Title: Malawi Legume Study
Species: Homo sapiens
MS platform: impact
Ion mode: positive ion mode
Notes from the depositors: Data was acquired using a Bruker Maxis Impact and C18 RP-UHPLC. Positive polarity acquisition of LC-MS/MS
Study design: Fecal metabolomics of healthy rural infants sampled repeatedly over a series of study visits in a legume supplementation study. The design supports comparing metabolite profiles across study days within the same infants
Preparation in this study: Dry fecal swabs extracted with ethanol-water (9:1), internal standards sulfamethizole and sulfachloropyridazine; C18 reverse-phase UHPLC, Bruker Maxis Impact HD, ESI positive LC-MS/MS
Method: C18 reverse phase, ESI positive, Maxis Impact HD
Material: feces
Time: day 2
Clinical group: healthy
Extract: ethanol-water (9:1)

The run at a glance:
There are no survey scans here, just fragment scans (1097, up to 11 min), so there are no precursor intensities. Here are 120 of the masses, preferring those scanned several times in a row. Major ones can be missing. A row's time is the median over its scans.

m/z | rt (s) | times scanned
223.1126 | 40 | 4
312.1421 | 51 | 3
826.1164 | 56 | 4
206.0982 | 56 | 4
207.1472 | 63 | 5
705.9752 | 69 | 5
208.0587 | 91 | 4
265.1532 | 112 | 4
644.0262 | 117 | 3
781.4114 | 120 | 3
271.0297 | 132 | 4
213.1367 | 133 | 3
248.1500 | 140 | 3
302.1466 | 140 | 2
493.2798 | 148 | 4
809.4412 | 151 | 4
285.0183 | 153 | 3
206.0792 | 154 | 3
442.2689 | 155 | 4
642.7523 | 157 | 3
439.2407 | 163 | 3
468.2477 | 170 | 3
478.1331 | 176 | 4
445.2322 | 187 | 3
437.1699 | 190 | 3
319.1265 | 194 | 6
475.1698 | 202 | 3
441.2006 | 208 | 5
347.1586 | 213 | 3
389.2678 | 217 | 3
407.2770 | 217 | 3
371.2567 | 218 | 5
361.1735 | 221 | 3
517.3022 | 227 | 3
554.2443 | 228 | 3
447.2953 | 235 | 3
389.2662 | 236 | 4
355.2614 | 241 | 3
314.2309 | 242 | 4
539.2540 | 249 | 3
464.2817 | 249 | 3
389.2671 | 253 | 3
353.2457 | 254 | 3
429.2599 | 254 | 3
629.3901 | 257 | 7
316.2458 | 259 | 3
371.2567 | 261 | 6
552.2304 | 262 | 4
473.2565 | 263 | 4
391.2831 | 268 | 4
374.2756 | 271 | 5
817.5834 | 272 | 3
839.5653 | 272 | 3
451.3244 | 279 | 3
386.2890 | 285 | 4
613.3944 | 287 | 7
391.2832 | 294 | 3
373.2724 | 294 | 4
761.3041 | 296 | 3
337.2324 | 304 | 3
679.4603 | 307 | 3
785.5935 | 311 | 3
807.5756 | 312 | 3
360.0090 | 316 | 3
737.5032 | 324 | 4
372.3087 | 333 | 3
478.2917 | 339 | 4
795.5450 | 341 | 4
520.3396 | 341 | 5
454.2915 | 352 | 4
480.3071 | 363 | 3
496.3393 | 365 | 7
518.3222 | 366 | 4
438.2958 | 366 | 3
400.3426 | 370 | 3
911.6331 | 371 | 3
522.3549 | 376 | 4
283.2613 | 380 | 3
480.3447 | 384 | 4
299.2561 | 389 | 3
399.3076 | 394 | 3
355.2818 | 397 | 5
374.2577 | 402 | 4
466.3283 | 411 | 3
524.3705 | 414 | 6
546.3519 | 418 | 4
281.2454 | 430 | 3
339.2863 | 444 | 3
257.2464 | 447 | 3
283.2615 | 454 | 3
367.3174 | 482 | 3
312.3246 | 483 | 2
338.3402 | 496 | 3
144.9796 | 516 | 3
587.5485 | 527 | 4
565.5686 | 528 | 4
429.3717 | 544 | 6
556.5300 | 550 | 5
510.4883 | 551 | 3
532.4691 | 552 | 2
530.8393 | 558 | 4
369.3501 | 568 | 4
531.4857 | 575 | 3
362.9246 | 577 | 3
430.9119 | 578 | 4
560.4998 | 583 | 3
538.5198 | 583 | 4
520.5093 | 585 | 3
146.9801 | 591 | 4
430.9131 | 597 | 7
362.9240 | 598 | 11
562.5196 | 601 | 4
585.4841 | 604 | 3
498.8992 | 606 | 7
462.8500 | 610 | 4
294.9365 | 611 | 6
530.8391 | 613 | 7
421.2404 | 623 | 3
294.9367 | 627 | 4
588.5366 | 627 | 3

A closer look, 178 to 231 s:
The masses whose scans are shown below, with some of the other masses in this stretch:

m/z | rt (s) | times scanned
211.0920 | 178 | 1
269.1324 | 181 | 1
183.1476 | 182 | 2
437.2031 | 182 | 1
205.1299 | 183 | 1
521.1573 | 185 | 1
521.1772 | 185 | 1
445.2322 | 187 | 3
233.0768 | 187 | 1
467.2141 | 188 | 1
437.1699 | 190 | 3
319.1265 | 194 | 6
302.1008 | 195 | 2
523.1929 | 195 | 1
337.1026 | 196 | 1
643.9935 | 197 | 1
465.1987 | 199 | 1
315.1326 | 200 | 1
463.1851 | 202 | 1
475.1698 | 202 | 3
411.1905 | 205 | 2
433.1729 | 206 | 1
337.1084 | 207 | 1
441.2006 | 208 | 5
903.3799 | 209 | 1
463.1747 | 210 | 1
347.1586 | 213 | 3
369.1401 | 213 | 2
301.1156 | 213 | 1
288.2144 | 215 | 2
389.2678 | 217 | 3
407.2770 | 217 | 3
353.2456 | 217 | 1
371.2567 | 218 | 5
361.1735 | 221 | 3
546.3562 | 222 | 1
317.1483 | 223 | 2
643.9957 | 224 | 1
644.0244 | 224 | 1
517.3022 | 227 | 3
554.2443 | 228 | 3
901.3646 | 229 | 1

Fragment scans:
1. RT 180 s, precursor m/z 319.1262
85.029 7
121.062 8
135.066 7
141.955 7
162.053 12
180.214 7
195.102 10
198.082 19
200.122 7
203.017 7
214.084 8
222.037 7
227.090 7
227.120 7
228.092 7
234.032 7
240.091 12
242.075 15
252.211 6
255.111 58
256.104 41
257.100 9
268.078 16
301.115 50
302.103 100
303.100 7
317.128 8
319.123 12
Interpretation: Likely formula C16H18N2O5 ([M+H]+, ion C16H19N2O5+). A better scan would help confirm this. Estimated probability 0.77.
Assigned peaks:
m/z 85.029 C4H5O2+
m/z 135.066 C5H11O4+
m/z 195.102 C11H15O3+
m/z 227.090 C11H15O5+ (C5H4N2 lost)
m/z 227.120 C14H15N2O+ (C2H4O4 lost)
m/z 302.103 C16H16NO5+ (NH3 lost)
Candidates for C16H18N2O5 [M+H]+, with the chance of each:
13% C=CC1=C(C)C(=O)NC1(O)C=C1NC(=O)C(CCC(=O)O)=C1C
6% C=CC1=C(C)C(=O)NC1=CC1(O)NC(=O)C(CCC(=O)O)=C1C
4% C=CC1=C(C)C(O)(C=C2NC(=O)C(CCC(=O)O)=C2C)NC1=O
77% none of these

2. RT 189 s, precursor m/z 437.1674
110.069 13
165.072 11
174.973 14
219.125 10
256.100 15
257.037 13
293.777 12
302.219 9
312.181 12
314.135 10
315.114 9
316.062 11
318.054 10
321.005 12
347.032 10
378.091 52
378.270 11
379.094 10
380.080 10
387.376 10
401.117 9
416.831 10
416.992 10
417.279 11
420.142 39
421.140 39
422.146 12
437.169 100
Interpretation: Best ion formula, uncertain: C24H25N2O6+. A better scan would help confirm this.

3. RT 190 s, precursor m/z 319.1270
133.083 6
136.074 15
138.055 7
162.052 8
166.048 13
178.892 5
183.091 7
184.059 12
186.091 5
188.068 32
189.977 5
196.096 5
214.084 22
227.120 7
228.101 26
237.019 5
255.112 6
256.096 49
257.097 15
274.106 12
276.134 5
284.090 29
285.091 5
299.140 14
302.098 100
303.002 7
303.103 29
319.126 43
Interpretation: Composition C16H19N2O5+; not identified further. Estimated probability 0.98.
Assigned peaks:
m/z 138.055 C7H8NO2+
m/z 183.091 C12H11N2+
m/z 184.059 C8H10NO4+
m/z 186.091 C12H12NO+
m/z 196.096 C10H14NO3+
m/z 227.120 C14H15N2O+ (C2H4O4 lost)
m/z 228.101 C14H14NO2+ (C2H5NO3 lost)
m/z 255.112 C15H15N2O2+ (CH2O2 + H2O lost)
m/z 256.096 C15H14NO3+ (CH5NO2 lost)
m/z 274.106 C15H16NO4+ (CH3NO lost)
m/z 284.090 C16H14NO4+ (H2O + NH3 lost)
m/z 319.126 C16H19N2O5+ precursor

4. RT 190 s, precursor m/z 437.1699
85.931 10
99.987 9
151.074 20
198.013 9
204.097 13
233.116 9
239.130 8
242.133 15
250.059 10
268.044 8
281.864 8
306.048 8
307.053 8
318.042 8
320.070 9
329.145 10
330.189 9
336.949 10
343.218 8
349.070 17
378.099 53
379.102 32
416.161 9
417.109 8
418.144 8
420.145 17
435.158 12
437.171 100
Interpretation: Best ion formula, uncertain: C24H25N2O6+. A better scan would help confirm this.

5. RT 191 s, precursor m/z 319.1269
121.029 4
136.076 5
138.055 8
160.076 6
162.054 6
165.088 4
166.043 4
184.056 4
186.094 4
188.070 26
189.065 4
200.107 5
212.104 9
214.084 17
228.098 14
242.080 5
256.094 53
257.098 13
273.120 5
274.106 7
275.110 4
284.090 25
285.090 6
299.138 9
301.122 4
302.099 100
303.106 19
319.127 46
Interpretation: Composition C16H19N2O5+; not identified further.

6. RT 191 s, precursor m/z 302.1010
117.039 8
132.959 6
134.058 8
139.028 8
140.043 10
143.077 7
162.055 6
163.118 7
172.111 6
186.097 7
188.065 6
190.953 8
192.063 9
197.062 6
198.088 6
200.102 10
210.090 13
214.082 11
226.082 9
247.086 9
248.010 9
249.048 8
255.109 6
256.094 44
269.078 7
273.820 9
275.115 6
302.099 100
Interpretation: Comes out with scan 1, and the two masses fit one molecule, C16H18N2O5, as [M+H]+ there and [M+H-NH3]+ here. Without that clue: Neutral losses: CH2O2 to 256.094. Candidate ion formulas, none certain: C14H15F3NO3+, score 0.16. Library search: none.

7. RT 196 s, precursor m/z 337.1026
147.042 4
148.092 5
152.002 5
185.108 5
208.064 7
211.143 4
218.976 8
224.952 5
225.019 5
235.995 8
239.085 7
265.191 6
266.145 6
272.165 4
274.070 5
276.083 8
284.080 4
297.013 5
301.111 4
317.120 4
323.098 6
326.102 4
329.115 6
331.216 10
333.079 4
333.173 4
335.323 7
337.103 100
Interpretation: Best ion formula, uncertain: C18H18NaO5+. Another ion of the same compound would help confirm this.

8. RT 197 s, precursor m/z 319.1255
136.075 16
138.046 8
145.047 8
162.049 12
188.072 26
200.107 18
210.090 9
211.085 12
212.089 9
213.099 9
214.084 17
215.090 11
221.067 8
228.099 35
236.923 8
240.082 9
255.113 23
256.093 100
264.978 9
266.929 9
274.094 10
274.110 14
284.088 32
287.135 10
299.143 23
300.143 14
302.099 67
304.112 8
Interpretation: Neutral losses: NH3 to 302.099, H2O + NH3 to 284.088. Formula: undetermined. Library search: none.

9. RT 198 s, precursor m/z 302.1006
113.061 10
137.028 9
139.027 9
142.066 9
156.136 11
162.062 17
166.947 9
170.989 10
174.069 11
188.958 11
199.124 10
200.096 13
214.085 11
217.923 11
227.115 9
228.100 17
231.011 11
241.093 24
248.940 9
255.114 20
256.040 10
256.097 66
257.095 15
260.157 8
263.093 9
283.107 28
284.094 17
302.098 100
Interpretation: This mass peaks at the same time as that of scan 1, and together they fit one molecule, C16H18N2O5, as [M+H]+ there and [M+H-NH3]+ here. Without that clue: Neutral losses: C2H2O3 to 228.100. By mass alone: 142.066 C10H8N+. Formula: undetermined. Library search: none.

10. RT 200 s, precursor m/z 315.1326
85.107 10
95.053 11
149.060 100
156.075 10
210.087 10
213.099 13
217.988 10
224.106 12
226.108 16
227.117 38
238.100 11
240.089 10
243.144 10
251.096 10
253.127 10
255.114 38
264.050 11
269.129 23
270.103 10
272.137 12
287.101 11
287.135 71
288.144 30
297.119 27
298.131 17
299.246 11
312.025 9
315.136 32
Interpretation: Best ion formula, uncertain: C17H19N2O4+. Estimated probability 0.54.
Assigned peaks:
m/z 149.060 C9H9O2+
m/z 224.106 C15H14NO+ (C2H5NO3 lost)
m/z 226.108 C11H16NO4+ (C6H3N lost)
m/z 227.117 C14H15N2O+ (C3H4O3 lost)
m/z 255.114 C15H15N2O2+ (C2H4O2 lost)
m/z 269.129 C16H17N2O2+ (CH2O2 lost)
m/z 287.101 C15H15N2O4+ (C2H4 lost)
m/z 315.136 C17H19N2O4+ precursor

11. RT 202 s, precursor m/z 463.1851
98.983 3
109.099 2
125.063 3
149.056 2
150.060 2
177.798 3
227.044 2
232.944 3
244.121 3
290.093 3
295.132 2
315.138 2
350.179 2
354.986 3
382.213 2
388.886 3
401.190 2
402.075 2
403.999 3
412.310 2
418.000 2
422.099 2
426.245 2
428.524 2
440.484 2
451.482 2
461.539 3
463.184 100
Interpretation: Best ion formula, uncertain: C24H28N2NaO6+. A better scan would help confirm this.

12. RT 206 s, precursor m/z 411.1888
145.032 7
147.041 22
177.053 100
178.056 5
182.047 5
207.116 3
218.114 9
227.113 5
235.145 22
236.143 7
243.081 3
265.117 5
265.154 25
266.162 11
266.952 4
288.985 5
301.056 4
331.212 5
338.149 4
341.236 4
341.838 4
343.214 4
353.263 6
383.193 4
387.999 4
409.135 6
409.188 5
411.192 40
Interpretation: Composition C23H27N2O5+; not identified further. A better scan would help confirm this.

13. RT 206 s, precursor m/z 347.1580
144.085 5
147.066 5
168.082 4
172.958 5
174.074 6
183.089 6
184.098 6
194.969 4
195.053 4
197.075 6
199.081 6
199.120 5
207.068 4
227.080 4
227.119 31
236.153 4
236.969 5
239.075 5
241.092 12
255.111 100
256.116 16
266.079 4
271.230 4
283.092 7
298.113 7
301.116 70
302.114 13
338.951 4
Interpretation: Best ion formula, uncertain: C18H23N2O5+. A better scan would help confirm this. Estimated probability 0.58.
Assigned peaks:
m/z 147.066 C6H11O4+
m/z 168.082 C12H10N+
m/z 184.098 C9H14NO3+
m/z 227.119 C14H15N2O+
m/z 266.079 C16H12NO3+

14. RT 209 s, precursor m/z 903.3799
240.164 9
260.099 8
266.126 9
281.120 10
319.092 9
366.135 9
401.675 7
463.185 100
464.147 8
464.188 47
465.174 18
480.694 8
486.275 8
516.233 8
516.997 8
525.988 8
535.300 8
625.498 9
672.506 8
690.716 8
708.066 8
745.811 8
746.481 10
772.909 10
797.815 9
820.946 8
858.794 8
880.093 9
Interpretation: Best ion formula, uncertain: C50H48N12NaO4+. Estimated probability 0.59.

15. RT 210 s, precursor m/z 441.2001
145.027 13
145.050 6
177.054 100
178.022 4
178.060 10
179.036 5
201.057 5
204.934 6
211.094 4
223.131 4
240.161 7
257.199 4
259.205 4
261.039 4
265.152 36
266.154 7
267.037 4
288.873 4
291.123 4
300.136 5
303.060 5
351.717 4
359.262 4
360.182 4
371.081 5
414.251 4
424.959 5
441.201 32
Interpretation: [M+H]+ of C24H28N2O6; probably Diferuloyl putrescine, COc1cc(C=CC(=O)NCCCCNC(=O)C=Cc2ccc(O)c(OC)c2)ccc1O or a near isomer. Estimated probability 0.76.
Assigned peaks:
m/z 145.050 C6H9O4+
m/z 177.054 C10H9O3+
m/z 240.161 C13H22NO3+
m/z 291.123 C16H19O5+
m/z 303.060 C14H11N2O6+
m/z 441.201 C24H29N2O6+ precursor
Candidates for C24H28N2O6 [M+H]+, with the chance of each:
47% Diferuloyl putrescine, COc1cc(C=CC(=O)NCCCCNC(=O)C=Cc2ccc(O)c(OC)c2)ccc1O
9% COc1ccc(C=CC(=O)NCCCCNC(=O)C=Cc2ccc(OC)c(O)c2)cc1O
44% none of these

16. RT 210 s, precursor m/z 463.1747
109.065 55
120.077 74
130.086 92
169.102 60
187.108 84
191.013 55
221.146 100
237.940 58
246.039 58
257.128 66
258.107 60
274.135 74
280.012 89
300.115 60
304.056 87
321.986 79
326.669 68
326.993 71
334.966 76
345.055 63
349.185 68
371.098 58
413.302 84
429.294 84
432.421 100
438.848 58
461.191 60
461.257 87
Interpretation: Best ion formula, uncertain: C25H28NaO7+. Another ion of the same compound would help confirm this.

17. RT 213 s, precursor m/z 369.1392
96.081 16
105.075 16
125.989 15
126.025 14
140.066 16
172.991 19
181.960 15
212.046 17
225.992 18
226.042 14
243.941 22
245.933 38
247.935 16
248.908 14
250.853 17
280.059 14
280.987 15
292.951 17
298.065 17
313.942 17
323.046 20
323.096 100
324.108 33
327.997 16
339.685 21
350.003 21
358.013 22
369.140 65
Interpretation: Best ion formula, uncertain: C18H22N2NaO5+. Another ion of the same compound would help confirm this. Much of the strong signal is not assigned to this ion.

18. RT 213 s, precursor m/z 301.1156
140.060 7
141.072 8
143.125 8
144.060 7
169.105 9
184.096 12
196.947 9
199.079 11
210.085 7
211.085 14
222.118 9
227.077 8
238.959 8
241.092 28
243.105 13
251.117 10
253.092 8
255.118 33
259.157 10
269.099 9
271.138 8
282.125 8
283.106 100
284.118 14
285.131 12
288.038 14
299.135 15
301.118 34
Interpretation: Neutral losses: H2O to 283.106. Formula: undetermined. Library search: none.

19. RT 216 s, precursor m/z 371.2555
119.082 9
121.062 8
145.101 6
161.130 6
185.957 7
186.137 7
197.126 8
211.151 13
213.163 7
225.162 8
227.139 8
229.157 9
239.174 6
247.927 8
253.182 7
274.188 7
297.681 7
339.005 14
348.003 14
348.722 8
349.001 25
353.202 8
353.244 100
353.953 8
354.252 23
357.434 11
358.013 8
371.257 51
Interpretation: Composition C24H35O3+; not identified further. A better scan would help confirm this.

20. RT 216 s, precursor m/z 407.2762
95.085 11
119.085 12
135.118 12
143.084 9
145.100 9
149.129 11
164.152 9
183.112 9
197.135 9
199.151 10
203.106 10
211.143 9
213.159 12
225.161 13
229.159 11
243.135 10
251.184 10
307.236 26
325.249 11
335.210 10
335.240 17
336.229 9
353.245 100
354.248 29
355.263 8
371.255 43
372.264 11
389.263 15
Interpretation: Composition C24H39O5+; not identified further. A better scan would help confirm this.

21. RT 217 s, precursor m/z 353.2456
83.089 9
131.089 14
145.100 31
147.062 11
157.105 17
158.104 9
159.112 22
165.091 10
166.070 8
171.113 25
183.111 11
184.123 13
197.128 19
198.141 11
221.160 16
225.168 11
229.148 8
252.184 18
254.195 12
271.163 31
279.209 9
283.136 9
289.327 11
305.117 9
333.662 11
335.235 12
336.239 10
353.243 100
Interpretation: Neutral losses: H2O to 335.235. Candidate ion formulas, none certain: C19H33N2O4+, score 0.15. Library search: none.

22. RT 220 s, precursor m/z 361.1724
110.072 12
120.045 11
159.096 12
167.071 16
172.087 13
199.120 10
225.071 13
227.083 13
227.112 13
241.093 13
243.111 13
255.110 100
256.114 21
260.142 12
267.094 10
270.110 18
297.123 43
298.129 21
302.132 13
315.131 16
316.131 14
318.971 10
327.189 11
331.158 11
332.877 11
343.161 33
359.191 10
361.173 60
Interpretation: Neutral losses: H2O to 343.161, C2H6O to 315.131, C3H9NO2 to 270.110. Candidate ion formulas, none certain: C17H26N2NaO5+, score 0.09. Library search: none.

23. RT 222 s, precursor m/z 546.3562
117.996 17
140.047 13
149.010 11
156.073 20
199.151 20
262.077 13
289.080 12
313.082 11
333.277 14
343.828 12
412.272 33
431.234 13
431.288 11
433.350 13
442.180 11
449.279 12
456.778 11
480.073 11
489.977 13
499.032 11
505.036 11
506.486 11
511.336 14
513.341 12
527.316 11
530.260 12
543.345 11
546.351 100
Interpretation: Best ion formula, uncertain: C30H48N3O6+. A better scan would help confirm this.

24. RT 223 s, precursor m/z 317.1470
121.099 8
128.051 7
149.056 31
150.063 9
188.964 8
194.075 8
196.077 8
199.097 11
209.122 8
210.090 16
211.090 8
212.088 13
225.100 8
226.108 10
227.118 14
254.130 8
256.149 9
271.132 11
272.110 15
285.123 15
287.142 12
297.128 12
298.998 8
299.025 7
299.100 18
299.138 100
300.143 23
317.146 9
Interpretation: Best ion formula, uncertain: C15H22N2NaO4+. Estimated probability 0.54.
Assigned peaks:
m/z 196.077 C13H10NO+
m/z 199.097 C10H15O4+
m/z 212.088 C8H15NNaO4+
m/z 225.100 C12H14N2NaO+ (C3H8O3 lost)
m/z 226.108 C11H16NO4+ (C4H6NNa lost)
m/z 227.118 C14H15N2O+
m/z 285.123 C14H18N2NaO3+ (CH4O lost)
m/z 299.138 C15H20N2NaO3+ (H2O lost)
m/z 317.146 C15H22N2NaO4+ precursor

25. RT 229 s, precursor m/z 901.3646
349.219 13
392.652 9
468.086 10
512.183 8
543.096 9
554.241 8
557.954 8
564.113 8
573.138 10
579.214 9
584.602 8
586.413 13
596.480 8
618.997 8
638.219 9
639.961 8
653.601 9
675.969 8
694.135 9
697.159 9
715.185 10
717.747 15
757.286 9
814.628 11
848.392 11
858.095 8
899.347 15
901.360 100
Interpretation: Best ion formula, uncertain: C48H54N4NaO12+. Another ion of the same compound would help confirm this.

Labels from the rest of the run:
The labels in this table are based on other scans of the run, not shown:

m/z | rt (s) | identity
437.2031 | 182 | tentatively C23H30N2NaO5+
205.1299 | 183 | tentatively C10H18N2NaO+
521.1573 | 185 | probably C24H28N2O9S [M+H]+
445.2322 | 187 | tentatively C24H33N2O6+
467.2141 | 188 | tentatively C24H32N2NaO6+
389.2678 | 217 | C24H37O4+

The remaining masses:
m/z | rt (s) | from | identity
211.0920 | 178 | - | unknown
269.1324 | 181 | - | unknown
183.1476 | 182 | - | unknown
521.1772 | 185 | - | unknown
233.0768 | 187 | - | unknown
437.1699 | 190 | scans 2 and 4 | tentatively C24H25N2O6+
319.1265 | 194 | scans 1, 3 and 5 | probably C16H18N2O5 [M+H]+
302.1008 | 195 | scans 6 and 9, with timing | probably [M+H-NH3]+ of the molecule that gives 319.1265 (C16H18N2O5)
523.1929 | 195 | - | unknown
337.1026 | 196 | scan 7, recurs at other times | tentatively C18H18NaO5+ (perhaps background, or a peak's tail)
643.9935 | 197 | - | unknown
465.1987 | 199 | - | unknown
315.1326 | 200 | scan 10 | tentatively C17H19N2O4+
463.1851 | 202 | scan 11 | tentatively C24H28N2NaO6+
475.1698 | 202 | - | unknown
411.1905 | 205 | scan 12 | probably C23H27N2O5+
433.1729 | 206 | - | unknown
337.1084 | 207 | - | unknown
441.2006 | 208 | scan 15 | likely Diferuloyl putrescine or an isomer, C24H28N2O6 [M+H]+
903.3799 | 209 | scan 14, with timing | tentatively C50H48N12NaO4+, though it may just be [2M+Na]+ of the molecule that gives 441.2006 (likely Diferuloyl putrescine or an isomer)
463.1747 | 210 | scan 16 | tentatively C25H28NaO7+
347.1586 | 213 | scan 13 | tentatively C18H23N2O5+
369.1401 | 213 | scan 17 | tentatively C18H22N2NaO5+ (the spectrum may be mixed)
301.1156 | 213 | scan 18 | unknown
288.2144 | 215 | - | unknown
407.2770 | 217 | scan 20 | probably C24H39O5+
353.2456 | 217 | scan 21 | unknown
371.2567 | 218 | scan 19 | probably C24H35O3+
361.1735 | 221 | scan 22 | unknown
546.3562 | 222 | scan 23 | tentatively C30H48N3O6+
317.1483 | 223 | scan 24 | tentatively C15H22N2NaO4+
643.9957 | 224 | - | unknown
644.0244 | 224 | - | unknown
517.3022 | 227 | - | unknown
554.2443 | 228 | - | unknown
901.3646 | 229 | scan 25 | tentatively C48H54N4NaO12+

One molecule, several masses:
- At 194 s, 2 masses probably come from one molecule, C16H18N2O5: 319.1265 [M+H]+ and 302.1008 [M+H-NH3]+.